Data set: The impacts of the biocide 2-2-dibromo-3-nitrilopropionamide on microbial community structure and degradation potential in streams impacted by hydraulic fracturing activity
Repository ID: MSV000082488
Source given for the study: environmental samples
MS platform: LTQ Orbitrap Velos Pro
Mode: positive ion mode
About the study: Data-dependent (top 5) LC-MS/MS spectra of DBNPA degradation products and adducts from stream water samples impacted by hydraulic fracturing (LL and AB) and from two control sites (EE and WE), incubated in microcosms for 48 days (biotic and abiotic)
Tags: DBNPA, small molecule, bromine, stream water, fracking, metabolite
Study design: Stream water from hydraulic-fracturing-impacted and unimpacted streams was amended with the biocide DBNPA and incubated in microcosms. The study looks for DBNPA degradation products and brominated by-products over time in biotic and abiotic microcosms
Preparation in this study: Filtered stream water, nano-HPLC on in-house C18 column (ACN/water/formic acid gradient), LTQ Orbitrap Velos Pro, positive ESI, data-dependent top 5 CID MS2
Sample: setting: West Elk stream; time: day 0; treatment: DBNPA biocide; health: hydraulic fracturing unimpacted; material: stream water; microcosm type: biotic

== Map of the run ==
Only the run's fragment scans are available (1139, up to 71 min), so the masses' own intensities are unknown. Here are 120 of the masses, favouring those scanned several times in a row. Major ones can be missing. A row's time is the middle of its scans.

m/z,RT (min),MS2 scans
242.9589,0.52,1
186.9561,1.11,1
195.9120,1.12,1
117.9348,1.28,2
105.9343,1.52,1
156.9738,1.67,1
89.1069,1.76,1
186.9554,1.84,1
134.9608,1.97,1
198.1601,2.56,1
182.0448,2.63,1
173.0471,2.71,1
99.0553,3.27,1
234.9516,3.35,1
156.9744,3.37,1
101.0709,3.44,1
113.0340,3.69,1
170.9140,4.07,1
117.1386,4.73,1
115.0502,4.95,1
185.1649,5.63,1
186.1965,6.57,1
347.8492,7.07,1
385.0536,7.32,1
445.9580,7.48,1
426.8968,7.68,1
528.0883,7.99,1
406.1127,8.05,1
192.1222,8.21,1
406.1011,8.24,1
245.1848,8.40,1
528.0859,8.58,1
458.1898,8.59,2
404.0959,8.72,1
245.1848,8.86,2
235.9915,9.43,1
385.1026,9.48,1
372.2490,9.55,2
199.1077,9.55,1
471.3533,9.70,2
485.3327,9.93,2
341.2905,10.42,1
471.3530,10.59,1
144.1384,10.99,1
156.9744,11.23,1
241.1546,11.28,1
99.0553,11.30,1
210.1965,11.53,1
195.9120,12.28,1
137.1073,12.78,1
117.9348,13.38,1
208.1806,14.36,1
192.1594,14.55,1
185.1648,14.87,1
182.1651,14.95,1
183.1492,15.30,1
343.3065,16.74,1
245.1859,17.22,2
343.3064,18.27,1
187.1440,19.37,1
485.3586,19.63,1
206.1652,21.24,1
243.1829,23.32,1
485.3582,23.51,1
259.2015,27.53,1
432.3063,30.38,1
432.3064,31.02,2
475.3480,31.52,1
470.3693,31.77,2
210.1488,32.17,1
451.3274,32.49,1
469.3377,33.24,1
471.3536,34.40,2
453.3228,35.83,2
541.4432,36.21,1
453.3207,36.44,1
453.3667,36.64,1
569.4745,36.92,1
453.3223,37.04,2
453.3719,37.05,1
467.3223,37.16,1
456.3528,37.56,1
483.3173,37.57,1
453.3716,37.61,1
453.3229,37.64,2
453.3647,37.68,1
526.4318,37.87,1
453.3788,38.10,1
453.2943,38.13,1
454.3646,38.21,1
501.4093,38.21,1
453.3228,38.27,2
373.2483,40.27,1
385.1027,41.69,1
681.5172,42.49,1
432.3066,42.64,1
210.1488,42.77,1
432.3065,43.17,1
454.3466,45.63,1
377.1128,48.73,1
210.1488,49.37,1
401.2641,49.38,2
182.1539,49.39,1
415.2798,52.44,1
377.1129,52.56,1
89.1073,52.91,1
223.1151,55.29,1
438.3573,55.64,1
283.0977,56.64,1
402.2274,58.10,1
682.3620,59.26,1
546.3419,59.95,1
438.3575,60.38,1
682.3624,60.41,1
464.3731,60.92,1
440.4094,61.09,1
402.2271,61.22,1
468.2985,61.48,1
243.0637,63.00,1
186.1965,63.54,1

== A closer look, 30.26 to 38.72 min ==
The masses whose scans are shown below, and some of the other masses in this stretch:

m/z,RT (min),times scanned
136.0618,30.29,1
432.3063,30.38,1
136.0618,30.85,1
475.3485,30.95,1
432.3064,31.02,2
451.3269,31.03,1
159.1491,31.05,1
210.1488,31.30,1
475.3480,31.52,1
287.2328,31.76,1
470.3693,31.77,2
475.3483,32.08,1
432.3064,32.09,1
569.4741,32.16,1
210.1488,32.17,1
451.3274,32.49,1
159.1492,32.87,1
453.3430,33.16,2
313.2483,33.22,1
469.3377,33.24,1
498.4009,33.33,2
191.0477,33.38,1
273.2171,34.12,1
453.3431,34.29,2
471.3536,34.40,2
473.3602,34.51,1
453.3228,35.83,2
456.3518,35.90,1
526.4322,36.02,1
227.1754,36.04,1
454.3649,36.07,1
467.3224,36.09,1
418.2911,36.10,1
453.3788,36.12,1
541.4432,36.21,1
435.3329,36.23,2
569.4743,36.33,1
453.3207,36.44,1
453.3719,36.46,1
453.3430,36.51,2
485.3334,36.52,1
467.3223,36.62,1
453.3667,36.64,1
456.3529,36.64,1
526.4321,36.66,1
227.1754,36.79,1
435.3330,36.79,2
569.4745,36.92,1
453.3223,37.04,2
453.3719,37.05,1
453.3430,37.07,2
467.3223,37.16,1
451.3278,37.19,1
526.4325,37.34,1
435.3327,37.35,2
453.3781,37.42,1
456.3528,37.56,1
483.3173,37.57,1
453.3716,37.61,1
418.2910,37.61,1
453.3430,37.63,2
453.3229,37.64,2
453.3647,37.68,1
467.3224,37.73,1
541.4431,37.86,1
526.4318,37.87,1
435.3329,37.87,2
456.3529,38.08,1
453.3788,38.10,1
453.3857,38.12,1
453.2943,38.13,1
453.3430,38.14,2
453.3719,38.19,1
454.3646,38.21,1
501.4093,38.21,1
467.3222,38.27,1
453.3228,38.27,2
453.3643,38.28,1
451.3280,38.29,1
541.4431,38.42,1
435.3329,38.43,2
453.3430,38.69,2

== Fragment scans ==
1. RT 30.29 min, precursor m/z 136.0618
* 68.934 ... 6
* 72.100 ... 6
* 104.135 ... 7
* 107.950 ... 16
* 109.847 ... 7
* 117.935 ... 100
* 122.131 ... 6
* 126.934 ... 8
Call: Ion formula C5H6N5+; adduct and structure open. Some main peaks are unassigned, so the spectrum may be mixed.

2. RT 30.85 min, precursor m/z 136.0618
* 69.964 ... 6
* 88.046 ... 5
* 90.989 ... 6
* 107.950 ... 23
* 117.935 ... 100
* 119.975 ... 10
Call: Ion formula probably C5H6N5+. Some main peaks are unassigned, so the spectrum may be mixed.

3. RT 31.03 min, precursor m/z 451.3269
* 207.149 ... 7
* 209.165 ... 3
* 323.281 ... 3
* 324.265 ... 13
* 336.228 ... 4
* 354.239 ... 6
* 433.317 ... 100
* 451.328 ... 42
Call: Ion C24H43N4O4+, likely [M+H]+ of C24H42N4O4; structure open. Estimated probability 0.91. Likely class: Lactams.
Structure candidates for C24H42N4O4 [M+H]+, most likely first: O=C1CCCCC(=O)NCCCCCCNC(=O)CCCCC(=O)NCCCCC=CN1 (in silico) (17%) | not listed (83%)
Annotated peaks: 207.149 = C12H19N2O+ | 324.265 = C18H34N3O2+ | 354.239 = C18H32N3O4+ (loss of C6H11N) | 433.317 = C24H41N4O3+ (loss of H2O) | 451.328 = C24H43N4O4+ (precursor)

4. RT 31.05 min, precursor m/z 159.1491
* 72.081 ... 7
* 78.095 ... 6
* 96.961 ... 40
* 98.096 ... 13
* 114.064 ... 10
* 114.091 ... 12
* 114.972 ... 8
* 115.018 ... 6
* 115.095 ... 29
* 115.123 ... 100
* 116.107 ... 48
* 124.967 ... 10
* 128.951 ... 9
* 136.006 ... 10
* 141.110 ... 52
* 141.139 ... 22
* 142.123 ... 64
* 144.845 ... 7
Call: Ion formula probably C8H19N2O+. Another ion of the same compound would help confirm this. Estimated probability 0.86.
Annotated peaks: 72.081 = C4H10N+ (loss of C4H9NO) | 98.096 = C6H12N+ (loss of C2H7NO) | 114.091 = C6H12NO+ (loss of C2H7N) | 115.123 = C6H15N2+ (loss of C2H4O) | 116.107 = C6H14NO+ (loss of C2H5N) | 141.139 = C8H17N2+ (loss of H2O) | 142.123 = C8H16NO+ (loss of NH3)

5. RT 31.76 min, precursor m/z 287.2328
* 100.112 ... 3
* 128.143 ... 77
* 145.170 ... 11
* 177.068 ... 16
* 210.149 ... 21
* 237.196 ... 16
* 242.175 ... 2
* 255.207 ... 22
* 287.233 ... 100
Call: Formula C15H30N2O3 ([M+H]+), rings plus double bonds: 2. No structure assigned.
Annotated peaks: 128.143 = C8H18N+ | 145.170 = C8H21N2+ | 210.149 = C12H20NO2+ | 237.196 = C14H25N2O+ | 255.207 = C14H27N2O2+ (loss of CH4O) | 287.233 = C15H31N2O3+ (precursor)

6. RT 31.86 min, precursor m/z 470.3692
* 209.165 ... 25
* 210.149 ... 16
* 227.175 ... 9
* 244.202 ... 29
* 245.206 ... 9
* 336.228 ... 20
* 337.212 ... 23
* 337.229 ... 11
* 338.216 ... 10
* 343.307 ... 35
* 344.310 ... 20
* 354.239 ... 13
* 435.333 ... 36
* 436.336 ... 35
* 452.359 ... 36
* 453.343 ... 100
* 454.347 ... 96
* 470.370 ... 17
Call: Ion C24H48N5O4+, likely [M+H]+ of C24H47N5O4; structure open. Estimated probability 0.96.
Annotated peaks: 209.165 = C12H21N2O+ | 210.149 = C12H20NO2+ | 227.175 = C12H23N2O2+ | 244.202 = C12H26N3O2+ | 336.228 = C20H32O4+• | 343.307 = C18H39N4O2+ | 354.239 = C18H32N3O4+ | 435.333 = C24H43N4O3+ (loss of H2O + NH3) | 452.359 = C24H46N5O3+ (loss of H2O) | 453.343 = C24H45N4O4+ (loss of NH3) | 470.370 = C24H48N5O4+ (precursor)

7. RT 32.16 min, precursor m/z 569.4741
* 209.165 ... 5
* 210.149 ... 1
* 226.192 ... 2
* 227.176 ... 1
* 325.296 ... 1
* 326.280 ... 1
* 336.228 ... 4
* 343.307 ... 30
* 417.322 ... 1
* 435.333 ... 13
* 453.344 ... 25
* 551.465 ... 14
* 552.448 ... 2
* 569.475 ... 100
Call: Ion C30H61N6O4+, likely [M+H]+ of C30H60N6O4; structure open. Estimated probability 0.88. Likely class: Carboxylic acids and derivatives.
Structure candidates for C30H60N6O4 [M+H]+, most likely first: NCCCCCCNC(=O)CCCCC(=O)NCCCCCCNC(=O)CCCCC(=O)NCCCCCCN (in silico) (14%) | not listed (86%)
Annotated peaks: 209.165 = C12H21N2O+ | 226.192 = C12H24N3O+ | 336.228 = C20H32O4+• | 343.307 = C18H39N4O2+ | 435.333 = C26H45NO4+• | 453.344 = C24H45N4O4+ | 551.465 = C30H59N6O3+ (loss of H2O) | 552.448 = C30H58N5O4+ (loss of NH3) | 569.475 = C30H61N6O4+ (precursor)

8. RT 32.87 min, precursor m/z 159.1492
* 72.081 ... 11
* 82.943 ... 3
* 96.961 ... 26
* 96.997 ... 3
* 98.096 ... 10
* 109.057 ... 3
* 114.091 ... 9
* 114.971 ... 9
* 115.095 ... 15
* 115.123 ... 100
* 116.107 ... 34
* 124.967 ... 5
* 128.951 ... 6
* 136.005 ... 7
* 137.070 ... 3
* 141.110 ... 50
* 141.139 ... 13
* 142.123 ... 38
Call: Ion formula probably C8H19N2O+. Another ion of the same compound would help confirm this. Estimated probability 0.85.
Annotated peaks: 72.081 = C4H10N+ (loss of C4H9NO) | 98.096 = C6H12N+ (loss of C2H7NO) | 114.091 = C6H12NO+ (loss of C2H7N) | 115.123 = C6H15N2+ (loss of C2H4O) | 116.107 = C6H14NO+ (loss of C2H5N) | 141.139 = C8H17N2+ (loss of H2O) | 142.123 = C8H16NO+ (loss of NH3)

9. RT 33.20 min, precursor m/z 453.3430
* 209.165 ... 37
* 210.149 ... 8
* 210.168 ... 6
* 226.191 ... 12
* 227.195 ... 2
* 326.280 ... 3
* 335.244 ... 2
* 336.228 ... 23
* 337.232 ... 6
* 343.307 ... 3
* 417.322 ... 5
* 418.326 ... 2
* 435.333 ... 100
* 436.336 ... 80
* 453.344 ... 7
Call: Ion formula C24H45N4O4+; adduct and structure open. Estimated probability 1.00. Likely class: Lactams.
Annotated peaks: 209.165 = C12H21N2O+ | 210.149 = C12H20NO2+ | 226.191 = C12H24N3O+ | 336.228 = C18H30N3O3+ | 417.322 = C24H41N4O2+ (loss of 2 H2O) | 435.333 = C24H43N4O3+ (loss of H2O) | 453.344 = C24H45N4O4+ (precursor)

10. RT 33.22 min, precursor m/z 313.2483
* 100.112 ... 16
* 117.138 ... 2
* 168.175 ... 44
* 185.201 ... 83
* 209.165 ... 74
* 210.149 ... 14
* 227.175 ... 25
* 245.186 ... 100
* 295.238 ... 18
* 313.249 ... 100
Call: Ion C17H33N2O3+, likely [M+H]+ of C17H32N2O3; structure open. Estimated probability 0.77. Likely class: Fatty Acyls.
Structure candidates for C17H32N2O3 [M+H]+, most likely first: O=C(O)CCCCC(=O)NCCCCCCNC1CCCC1 (in silico) (10%) | not listed (90%)
Annotated peaks: 100.112 = C6H14N+ | 168.175 = C11H22N+ | 185.201 = C11H25N2+ | 209.165 = C12H21N2O+ | 210.149 = C12H20NO2+ | 227.175 = C12H23N2O2+ (loss of C5H10O) | 245.186 = C12H25N2O3+ (loss of C5H8) | 295.238 = C17H31N2O2+ (loss of H2O) | 313.249 = C17H33N2O3+ (precursor)

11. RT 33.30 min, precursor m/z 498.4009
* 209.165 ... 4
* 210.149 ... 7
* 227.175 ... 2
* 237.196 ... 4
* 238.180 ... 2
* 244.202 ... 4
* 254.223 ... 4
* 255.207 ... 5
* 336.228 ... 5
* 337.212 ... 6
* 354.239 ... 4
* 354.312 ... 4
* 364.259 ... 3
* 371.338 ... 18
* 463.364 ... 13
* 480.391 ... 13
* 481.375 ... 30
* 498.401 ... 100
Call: Ion C26H52N5O4+, likely [M+H]+ of C26H51N5O4; structure open. Estimated probability 0.98.
Annotated peaks: 209.165 = C12H21N2O+ | 210.149 = C12H20NO2+ | 227.175 = C12H23N2O2+ | 237.196 = C14H25N2O+ | 238.180 = C14H24NO2+ | 244.202 = C12H26N3O2+ | 254.223 = C14H28N3O+ | 255.207 = C14H27N2O2+ | 336.228 = C20H32O4+• | 354.239 = C18H32N3O4+ | 354.312 = C20H40N3O2+ | 364.259 = C22H36O4+• | 371.338 = C20H43N4O2+ | 463.364 = C26H47N4O3+ (loss of H2O + NH3) | 480.391 = C26H50N5O3+ (loss of H2O) | 481.375 = C26H49N4O4+ (loss of NH3) | 498.401 = C26H52N5O4+ (precursor)

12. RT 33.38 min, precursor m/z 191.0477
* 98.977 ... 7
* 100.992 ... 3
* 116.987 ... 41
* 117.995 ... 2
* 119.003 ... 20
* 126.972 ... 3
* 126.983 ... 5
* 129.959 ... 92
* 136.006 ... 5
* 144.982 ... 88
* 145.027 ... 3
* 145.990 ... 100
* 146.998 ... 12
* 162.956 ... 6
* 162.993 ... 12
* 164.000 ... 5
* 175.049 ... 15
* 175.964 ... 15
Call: Likely metal adduct ion. Estimated probability 0.59.

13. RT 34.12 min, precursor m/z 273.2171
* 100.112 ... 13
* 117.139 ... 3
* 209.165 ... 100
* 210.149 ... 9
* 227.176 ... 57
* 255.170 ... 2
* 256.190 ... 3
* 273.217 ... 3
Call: Ion formula probably C14H29N2O3+. Estimated probability 0.65.
Structure candidates for C14H28N2O3 [M+H]+, most likely first: ethyl 6-(6-aminohexanoylamino)hexanoate, CCOC(=O)CCCCCNC(=O)CCCCCN (10%) | ethyl 6-[4-(2-hydroxyethyl)piperazin-1-yl]hexanoate, CCOC(=O)CCCCCN1CCN(CCO)CC1 (3%) | not listed (87%)
Annotated peaks: 100.112 = C6H14N+ | 209.165 = C12H21N2O+ | 210.149 = C12H20NO2+ | 227.176 = C12H23N2O2+ (loss of C2H6O) | 273.217 = C14H29N2O3+ (precursor)

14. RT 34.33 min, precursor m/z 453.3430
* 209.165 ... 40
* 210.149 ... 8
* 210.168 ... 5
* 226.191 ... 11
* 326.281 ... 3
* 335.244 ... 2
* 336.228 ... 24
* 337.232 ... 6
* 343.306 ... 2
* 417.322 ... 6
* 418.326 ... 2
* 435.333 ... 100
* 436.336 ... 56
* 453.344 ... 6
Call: Ion formula C24H45N4O4+; adduct and structure open. Estimated probability 1.00. Likely class: Lactams.
Annotated peaks: 209.165 = C12H21N2O+ | 210.149 = C12H20NO2+ | 226.191 = C12H24N3O+ | 336.228 = C18H30N3O3+ | 417.322 = C24H41N4O2+ (loss of 2 H2O) | 435.333 = C24H43N4O3+ (loss of H2O) | 453.344 = C24H45N4O4+ (precursor)

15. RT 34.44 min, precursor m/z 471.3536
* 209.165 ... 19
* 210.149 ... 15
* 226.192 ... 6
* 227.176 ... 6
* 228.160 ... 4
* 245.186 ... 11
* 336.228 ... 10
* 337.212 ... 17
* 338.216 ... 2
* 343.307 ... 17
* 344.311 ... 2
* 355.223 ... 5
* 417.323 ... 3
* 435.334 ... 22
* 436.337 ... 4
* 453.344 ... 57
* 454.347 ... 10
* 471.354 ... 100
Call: [M+H]+ of C24H46N4O5; a weak lead is NCCCCCCNC(=O)CCCCC(=O)NCCCCCCNC(=O)CCCCC(=O)O or something close to it. Estimated probability 0.52. Likely class: Fatty Acyls.
Structure candidates for C24H46N4O5 [M+H]+, most likely first: NCCCCCCNC(=O)CCCCC(=O)NCCCCCCNC(=O)CCCCC(=O)O (44%) | not listed (56%)
Annotated peaks: 209.165 = C12H21N2O+ | 210.149 = C12H20NO2+ | 226.192 = C12H24N3O+ | 227.176 = C12H23N2O2+ | 228.160 = C12H22NO3+ | 245.186 = C12H25N2O3+ | 336.228 = C20H32O4+• | 343.307 = C18H39N4O2+ | 355.223 = C18H31N2O5+ | 417.323 = C24H41N4O2+ (loss of 3 H2O) | 435.334 = C24H43N4O3+ (loss of 2 H2O) | 453.344 = C24H45N4O4+ (loss of H2O) | 471.354 = C24H47N4O5+ (precursor)

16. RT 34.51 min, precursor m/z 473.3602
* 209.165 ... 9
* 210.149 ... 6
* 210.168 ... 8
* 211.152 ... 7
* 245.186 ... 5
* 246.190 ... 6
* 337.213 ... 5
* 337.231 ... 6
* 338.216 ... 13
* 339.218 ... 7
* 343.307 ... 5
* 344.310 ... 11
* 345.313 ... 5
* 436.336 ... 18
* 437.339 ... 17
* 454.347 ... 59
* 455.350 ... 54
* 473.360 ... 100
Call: Ion formula probably C24H47N4O5+. What was isolated is the M+2 isotope of that ion.

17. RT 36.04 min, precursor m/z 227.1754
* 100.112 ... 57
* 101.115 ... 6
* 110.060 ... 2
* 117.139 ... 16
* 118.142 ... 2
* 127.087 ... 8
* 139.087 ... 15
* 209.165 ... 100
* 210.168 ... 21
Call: Ion formula C12H23N2O2+; adduct and structure open. Estimated probability 1.00.
Annotated peaks: 100.112 = C6H14N+ | 117.139 = C6H17N2+ | 127.087 = C6H11N2O+ | 139.087 = C7H11N2O+ (loss of C5H12O) | 209.165 = C12H21N2O+ (loss of H2O)

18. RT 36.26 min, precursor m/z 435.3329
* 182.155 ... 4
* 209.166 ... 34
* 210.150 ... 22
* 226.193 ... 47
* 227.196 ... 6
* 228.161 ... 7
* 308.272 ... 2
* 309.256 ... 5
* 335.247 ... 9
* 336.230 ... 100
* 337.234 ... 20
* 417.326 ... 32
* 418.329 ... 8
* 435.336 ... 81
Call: Ion formula probably C24H43N4O3+. Another ion of the same compound would help confirm this.

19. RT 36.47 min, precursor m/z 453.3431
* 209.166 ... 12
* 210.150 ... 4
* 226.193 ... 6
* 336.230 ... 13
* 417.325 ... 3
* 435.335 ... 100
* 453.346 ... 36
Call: [M+H]+ of C24H44N4O4; a weak lead is O=C1CCCCC(=O)NCCCCCCNC(=O)CCCCC(=O)NCCCCCCN1 or something close to it. Estimated probability 0.52. Likely class: Lactams.
Structure candidates for C24H44N4O4 [M+H]+, most likely first: O=C1CCCCC(=O)NCCCCCCNC(=O)CCCCC(=O)NCCCCCCN1 (38%) | O=C1CCCCCNC(=O)CCCCCNC(=O)CCCCCNC(=O)CCCCCN1 (8%) | not listed (54%)
Annotated peaks: 209.166 = C12H21N2O+ | 435.335 = C24H43N4O3+ (loss of H2O) | 453.346 = C24H45N4O4+ (precursor)

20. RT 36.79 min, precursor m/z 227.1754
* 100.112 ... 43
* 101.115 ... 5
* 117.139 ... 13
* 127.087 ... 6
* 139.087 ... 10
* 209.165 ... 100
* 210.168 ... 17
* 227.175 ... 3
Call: Ion formula C12H23N2O2+; adduct and structure open. Estimated probability 1.00.
Annotated peaks: 100.112 = C6H14N+ | 117.139 = C6H17N2+ | 127.087 = C6H11N2O+ | 139.087 = C7H11N2O+ (loss of C5H12O) | 209.165 = C12H21N2O+ (loss of H2O) | 227.175 = C12H23N2O2+ (precursor)

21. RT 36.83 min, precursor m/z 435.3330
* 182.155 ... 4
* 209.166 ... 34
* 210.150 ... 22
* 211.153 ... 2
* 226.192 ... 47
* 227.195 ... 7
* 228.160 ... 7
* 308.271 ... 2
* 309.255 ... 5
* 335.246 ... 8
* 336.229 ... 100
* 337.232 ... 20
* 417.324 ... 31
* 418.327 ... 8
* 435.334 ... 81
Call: Ion formula probably C24H43N4O3+. Another ion of the same compound would help confirm this. Estimated probability 0.69.
Annotated peaks: 182.155 = C11H20NO+ | 209.166 = C12H21N2O+ | 210.150 = C12H20NO2+ | 226.192 = C12H24N3O+ | 228.160 = C12H22NO3+ | 309.255 = C18H33N2O2+ | 336.229 = C18H30N3O3+ (loss of C6H13N) | 417.324 = C24H41N4O2+ (loss of H2O) | 435.334 = C24H43N4O3+ (precursor)

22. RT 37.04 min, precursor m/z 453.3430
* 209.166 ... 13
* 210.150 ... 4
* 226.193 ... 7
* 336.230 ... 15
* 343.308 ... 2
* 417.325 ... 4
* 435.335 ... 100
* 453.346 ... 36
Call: [M+H]+ of C24H44N4O4; best candidate, uncertain: O=C1CCCCC(=O)NCCCCCCNC(=O)CCCCC(=O)NCCCCCCN1. Estimated probability 0.65.
Structure candidates for C24H44N4O4 [M+H]+, most likely first: O=C1CCCCC(=O)NCCCCCCNC(=O)CCCCC(=O)NCCCCCCN1 (65%) | O=C1CCCCCNC(=O)CCCCCNC(=O)CCCCCNC(=O)CCCCCN1 (8%) | not listed (27%)
Annotated peaks: 209.166 = C12H21N2O+ | 435.335 = C24H43N4O3+ (loss of H2O) | 453.346 = C24H45N4O4+ (precursor)

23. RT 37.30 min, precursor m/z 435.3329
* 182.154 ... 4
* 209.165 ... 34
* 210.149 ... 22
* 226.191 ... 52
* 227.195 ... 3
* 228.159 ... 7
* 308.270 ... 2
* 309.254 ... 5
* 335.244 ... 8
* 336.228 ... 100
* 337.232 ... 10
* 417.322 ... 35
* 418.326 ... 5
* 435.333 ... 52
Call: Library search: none. Candidate ion formulas, none certain: C24H43N4O3+ 0.67. Top candidate: [M+H]+ of C24H42N4O3. Under C24H43N4O3+: assigned product ions: 417.322 C24H41N4O2+, 336.228 C18H30N3O3+, 335.244 C18H31N4O2+, 309.254 C18H33N2O2+, 228.159 C12H22NO3+, 226.191 C12H24N3O+, 210.149 C12H20NO2+, 209.165 C12H21N2O+. Mass differences fit H2O to 417.322.

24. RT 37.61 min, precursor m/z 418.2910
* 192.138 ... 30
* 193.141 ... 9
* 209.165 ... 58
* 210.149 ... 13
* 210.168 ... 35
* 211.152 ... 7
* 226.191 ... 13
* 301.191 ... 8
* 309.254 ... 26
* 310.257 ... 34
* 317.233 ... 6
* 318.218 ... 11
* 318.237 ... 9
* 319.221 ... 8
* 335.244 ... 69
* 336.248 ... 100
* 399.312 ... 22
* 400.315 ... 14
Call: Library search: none. Candidate ion formulas, none certain: C20H40N3O6+ 0.11.

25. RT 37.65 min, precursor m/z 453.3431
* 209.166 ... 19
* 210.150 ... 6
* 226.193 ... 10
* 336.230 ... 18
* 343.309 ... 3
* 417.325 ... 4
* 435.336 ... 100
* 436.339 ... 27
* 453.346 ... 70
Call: [M+H]+ of C24H44N4O4; best candidate, uncertain: O=C1CCCCC(=O)NCCCCCCNC(=O)CCCCC(=O)NCCCCCCN1. Estimated probability 0.65. Likely class: Lactams.
Structure candidates for C24H44N4O4 [M+H]+, most likely first: O=C1CCCCC(=O)NCCCCCCNC(=O)CCCCC(=O)NCCCCCCN1 (65%) | O=C1CCCCCNC(=O)CCCCCNC(=O)CCCCCNC(=O)CCCCCN1 (8%) | not listed (27%)
Annotated peaks: 209.166 = C12H21N2O+ | 210.150 = C12H20NO2+ | 435.336 = C24H43N4O3+ (loss of H2O) | 453.346 = C24H45N4O4+ (precursor)

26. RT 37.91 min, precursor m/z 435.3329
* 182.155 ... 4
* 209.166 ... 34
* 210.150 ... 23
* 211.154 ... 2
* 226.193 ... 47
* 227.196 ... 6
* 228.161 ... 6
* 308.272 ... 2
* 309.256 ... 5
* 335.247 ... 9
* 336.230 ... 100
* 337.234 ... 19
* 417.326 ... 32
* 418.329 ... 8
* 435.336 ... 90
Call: Ion formula probably C24H43N4O3+. May be an in-source fragment.

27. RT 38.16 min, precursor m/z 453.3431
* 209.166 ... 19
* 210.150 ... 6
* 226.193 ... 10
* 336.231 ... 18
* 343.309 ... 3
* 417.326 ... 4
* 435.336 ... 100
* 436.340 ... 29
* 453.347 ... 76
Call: Ion formula probably C24H45N4O4+. Another ion of the same compound would help confirm this.

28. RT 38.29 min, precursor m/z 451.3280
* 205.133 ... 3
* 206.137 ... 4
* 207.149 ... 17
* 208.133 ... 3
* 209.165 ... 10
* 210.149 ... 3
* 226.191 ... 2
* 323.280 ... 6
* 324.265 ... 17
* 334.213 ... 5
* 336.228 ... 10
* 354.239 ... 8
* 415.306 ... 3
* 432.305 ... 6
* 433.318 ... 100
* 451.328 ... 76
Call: Ion C24H43N4O4+, likely [M+H]+ of C24H42N4O4; structure open. Estimated probability 0.90. Likely class: Lactams.
Structure candidates for C24H42N4O4 [M+H]+, most likely first: O=C1CCCCC(=O)NCCCCCCNC(=O)CCCCC(=O)NCCCCC=CN1 (in silico) (17%) | not listed (83%)
Annotated peaks: 207.149 = C12H19N2O+ | 209.165 = C12H21N2O+ | 323.280 = C18H35N4O+ | 324.265 = C18H34N3O2+ | 334.213 = C18H28N3O3+ | 336.228 = C18H30N3O3+ | 354.239 = C18H32N3O4+ (loss of C6H11N) | 433.318 = C24H41N4O3+ (loss of H2O) | 451.328 = C24H43N4O4+ (precursor)

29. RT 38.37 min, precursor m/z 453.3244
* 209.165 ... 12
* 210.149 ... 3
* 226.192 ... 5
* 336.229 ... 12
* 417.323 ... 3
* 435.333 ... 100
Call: Ion formula probably C24H43N4O4+. What was isolated is the M+2 isotope of that ion.

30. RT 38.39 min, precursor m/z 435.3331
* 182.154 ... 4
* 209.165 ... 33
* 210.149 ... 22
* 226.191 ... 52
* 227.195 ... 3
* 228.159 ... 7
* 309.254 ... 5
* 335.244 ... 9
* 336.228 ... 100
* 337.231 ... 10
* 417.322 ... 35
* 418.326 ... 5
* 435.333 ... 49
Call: Ion formula probably C24H43N4O3+. Another ion of the same compound would help confirm this. Estimated probability 0.68.
Annotated peaks: 209.165 = C12H21N2O+ | 210.149 = C12H20NO2+ | 226.191 = C12H24N3O+ | 228.159 = C12H22NO3+ | 309.254 = C18H33N2O2+ | 335.244 = C18H31N4O2+ | 336.228 = C18H30N3O3+ (loss of C6H13N) | 417.322 = C24H41N4O2+ (loss of H2O) | 435.333 = C24H43N4O3+ (precursor)

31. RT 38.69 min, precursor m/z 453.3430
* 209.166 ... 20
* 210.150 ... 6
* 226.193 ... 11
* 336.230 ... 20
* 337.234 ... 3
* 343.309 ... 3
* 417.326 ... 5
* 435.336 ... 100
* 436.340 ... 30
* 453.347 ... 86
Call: Ion formula C24H45N4O4+; adduct and structure open. Another ion of the same compound would help confirm this.

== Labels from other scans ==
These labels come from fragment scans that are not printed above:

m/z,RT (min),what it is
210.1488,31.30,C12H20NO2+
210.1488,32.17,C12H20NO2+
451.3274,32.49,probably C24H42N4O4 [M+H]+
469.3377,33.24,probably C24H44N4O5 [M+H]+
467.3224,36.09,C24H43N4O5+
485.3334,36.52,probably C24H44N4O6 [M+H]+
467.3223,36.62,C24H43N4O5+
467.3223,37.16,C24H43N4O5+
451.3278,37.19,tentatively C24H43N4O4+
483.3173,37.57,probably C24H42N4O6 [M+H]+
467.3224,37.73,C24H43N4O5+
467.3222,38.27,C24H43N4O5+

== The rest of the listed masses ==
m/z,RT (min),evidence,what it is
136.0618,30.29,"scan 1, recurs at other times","probably C5H6N5+ (the spectrum may be mixed) (perhaps background, or a peak's tail)"
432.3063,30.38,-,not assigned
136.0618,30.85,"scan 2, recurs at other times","tentatively C5H6N5+ (the spectrum may be mixed) (perhaps background, or a peak's tail)"
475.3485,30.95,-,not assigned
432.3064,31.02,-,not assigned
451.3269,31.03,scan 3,probably C24H42N4O4 [M+H]+
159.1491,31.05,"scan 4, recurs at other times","tentatively C8H19N2O+ (perhaps background, or a peak's tail)"
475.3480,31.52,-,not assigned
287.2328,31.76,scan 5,probably C15H30N2O3 [M+H]+
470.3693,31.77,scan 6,probably C24H47N5O4 [M+H]+
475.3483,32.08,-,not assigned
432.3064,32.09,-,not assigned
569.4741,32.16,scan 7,probably C30H60N6O4 [M+H]+
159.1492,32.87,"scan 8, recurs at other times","tentatively C8H19N2O+ (perhaps background, or a peak's tail)"
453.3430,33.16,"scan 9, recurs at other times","C24H45N4O4+ (perhaps background, or a peak's tail)"
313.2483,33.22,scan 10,probably C17H32N2O3 [M+H]+
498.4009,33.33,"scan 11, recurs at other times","probably C26H51N5O4 [M+H]+ (perhaps background, or a peak's tail)"
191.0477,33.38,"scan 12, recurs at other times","probably a metal adduct ion (perhaps background, or a peak's tail)"
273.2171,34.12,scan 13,tentatively C14H29N2O3+
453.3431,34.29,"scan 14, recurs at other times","C24H45N4O4+ (perhaps background, or a peak's tail)"
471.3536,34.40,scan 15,"tentatively NCCCCCCNC(=O)CCCCC(=O)NCCCCCCNC(=O)CCCCC(=O)O or an isomer, C24H46N4O5 [M+H]+, usually a lab contaminant"
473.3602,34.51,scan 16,perhaps an isotope peak of C24H47N4O5+
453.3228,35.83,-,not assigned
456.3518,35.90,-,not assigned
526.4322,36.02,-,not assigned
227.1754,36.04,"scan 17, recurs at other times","C12H23N2O2+ (perhaps background, or a peak's tail)"
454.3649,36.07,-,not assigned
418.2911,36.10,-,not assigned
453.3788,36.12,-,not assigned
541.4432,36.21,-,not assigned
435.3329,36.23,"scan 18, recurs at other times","tentatively C24H43N4O3+ (perhaps background, or a peak's tail)"
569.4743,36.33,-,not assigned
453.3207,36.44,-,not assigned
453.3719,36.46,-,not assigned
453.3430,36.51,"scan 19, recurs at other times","tentatively O=C1CCCCC(=O)NCCCCCCNC(=O)CCCCC(=O)NCCCCCCN1 or an isomer, C24H44N4O4 [M+H]+, usually a lab contaminant (perhaps background, or a peak's tail)"
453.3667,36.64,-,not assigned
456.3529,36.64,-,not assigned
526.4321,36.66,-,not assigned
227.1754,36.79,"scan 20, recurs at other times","C12H23N2O2+ (perhaps background, or a peak's tail)"
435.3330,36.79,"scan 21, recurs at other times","tentatively C24H43N4O3+ (perhaps background, or a peak's tail)"
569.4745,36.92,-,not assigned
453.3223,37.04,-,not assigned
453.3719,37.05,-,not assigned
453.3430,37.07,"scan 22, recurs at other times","tentatively O=C1CCCCC(=O)NCCCCCCNC(=O)CCCCC(=O)NCCCCCCN1, C24H44N4O4 [M+H]+, usually a lab contaminant (perhaps background, or a peak's tail)"
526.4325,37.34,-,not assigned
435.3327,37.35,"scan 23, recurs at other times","not assigned (perhaps background, or a peak's tail)"
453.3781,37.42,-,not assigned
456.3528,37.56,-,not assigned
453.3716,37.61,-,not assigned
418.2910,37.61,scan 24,not assigned
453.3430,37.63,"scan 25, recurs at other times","tentatively O=C1CCCCC(=O)NCCCCCCNC(=O)CCCCC(=O)NCCCCCCN1, C24H44N4O4 [M+H]+, usually a lab contaminant (perhaps background, or a peak's tail)"
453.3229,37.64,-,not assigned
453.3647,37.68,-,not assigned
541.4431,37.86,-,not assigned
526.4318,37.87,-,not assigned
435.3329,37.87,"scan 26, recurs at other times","tentatively C24H43N4O3+ (perhaps background, or a peak's tail)"
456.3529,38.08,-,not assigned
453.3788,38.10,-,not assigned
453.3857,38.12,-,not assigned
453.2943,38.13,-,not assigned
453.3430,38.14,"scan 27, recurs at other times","tentatively C24H45N4O4+ (perhaps background, or a peak's tail)"
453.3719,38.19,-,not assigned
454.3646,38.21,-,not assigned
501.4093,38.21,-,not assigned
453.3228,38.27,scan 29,perhaps an isotope peak of C24H43N4O4+
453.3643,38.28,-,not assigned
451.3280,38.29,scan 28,probably C24H42N4O4 [M+H]+
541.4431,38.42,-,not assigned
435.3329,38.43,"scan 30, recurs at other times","tentatively C24H43N4O3+ (perhaps background, or a peak's tail)"
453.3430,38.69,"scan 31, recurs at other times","probably C24H45N4O4+ (perhaps background, or a peak's tail)"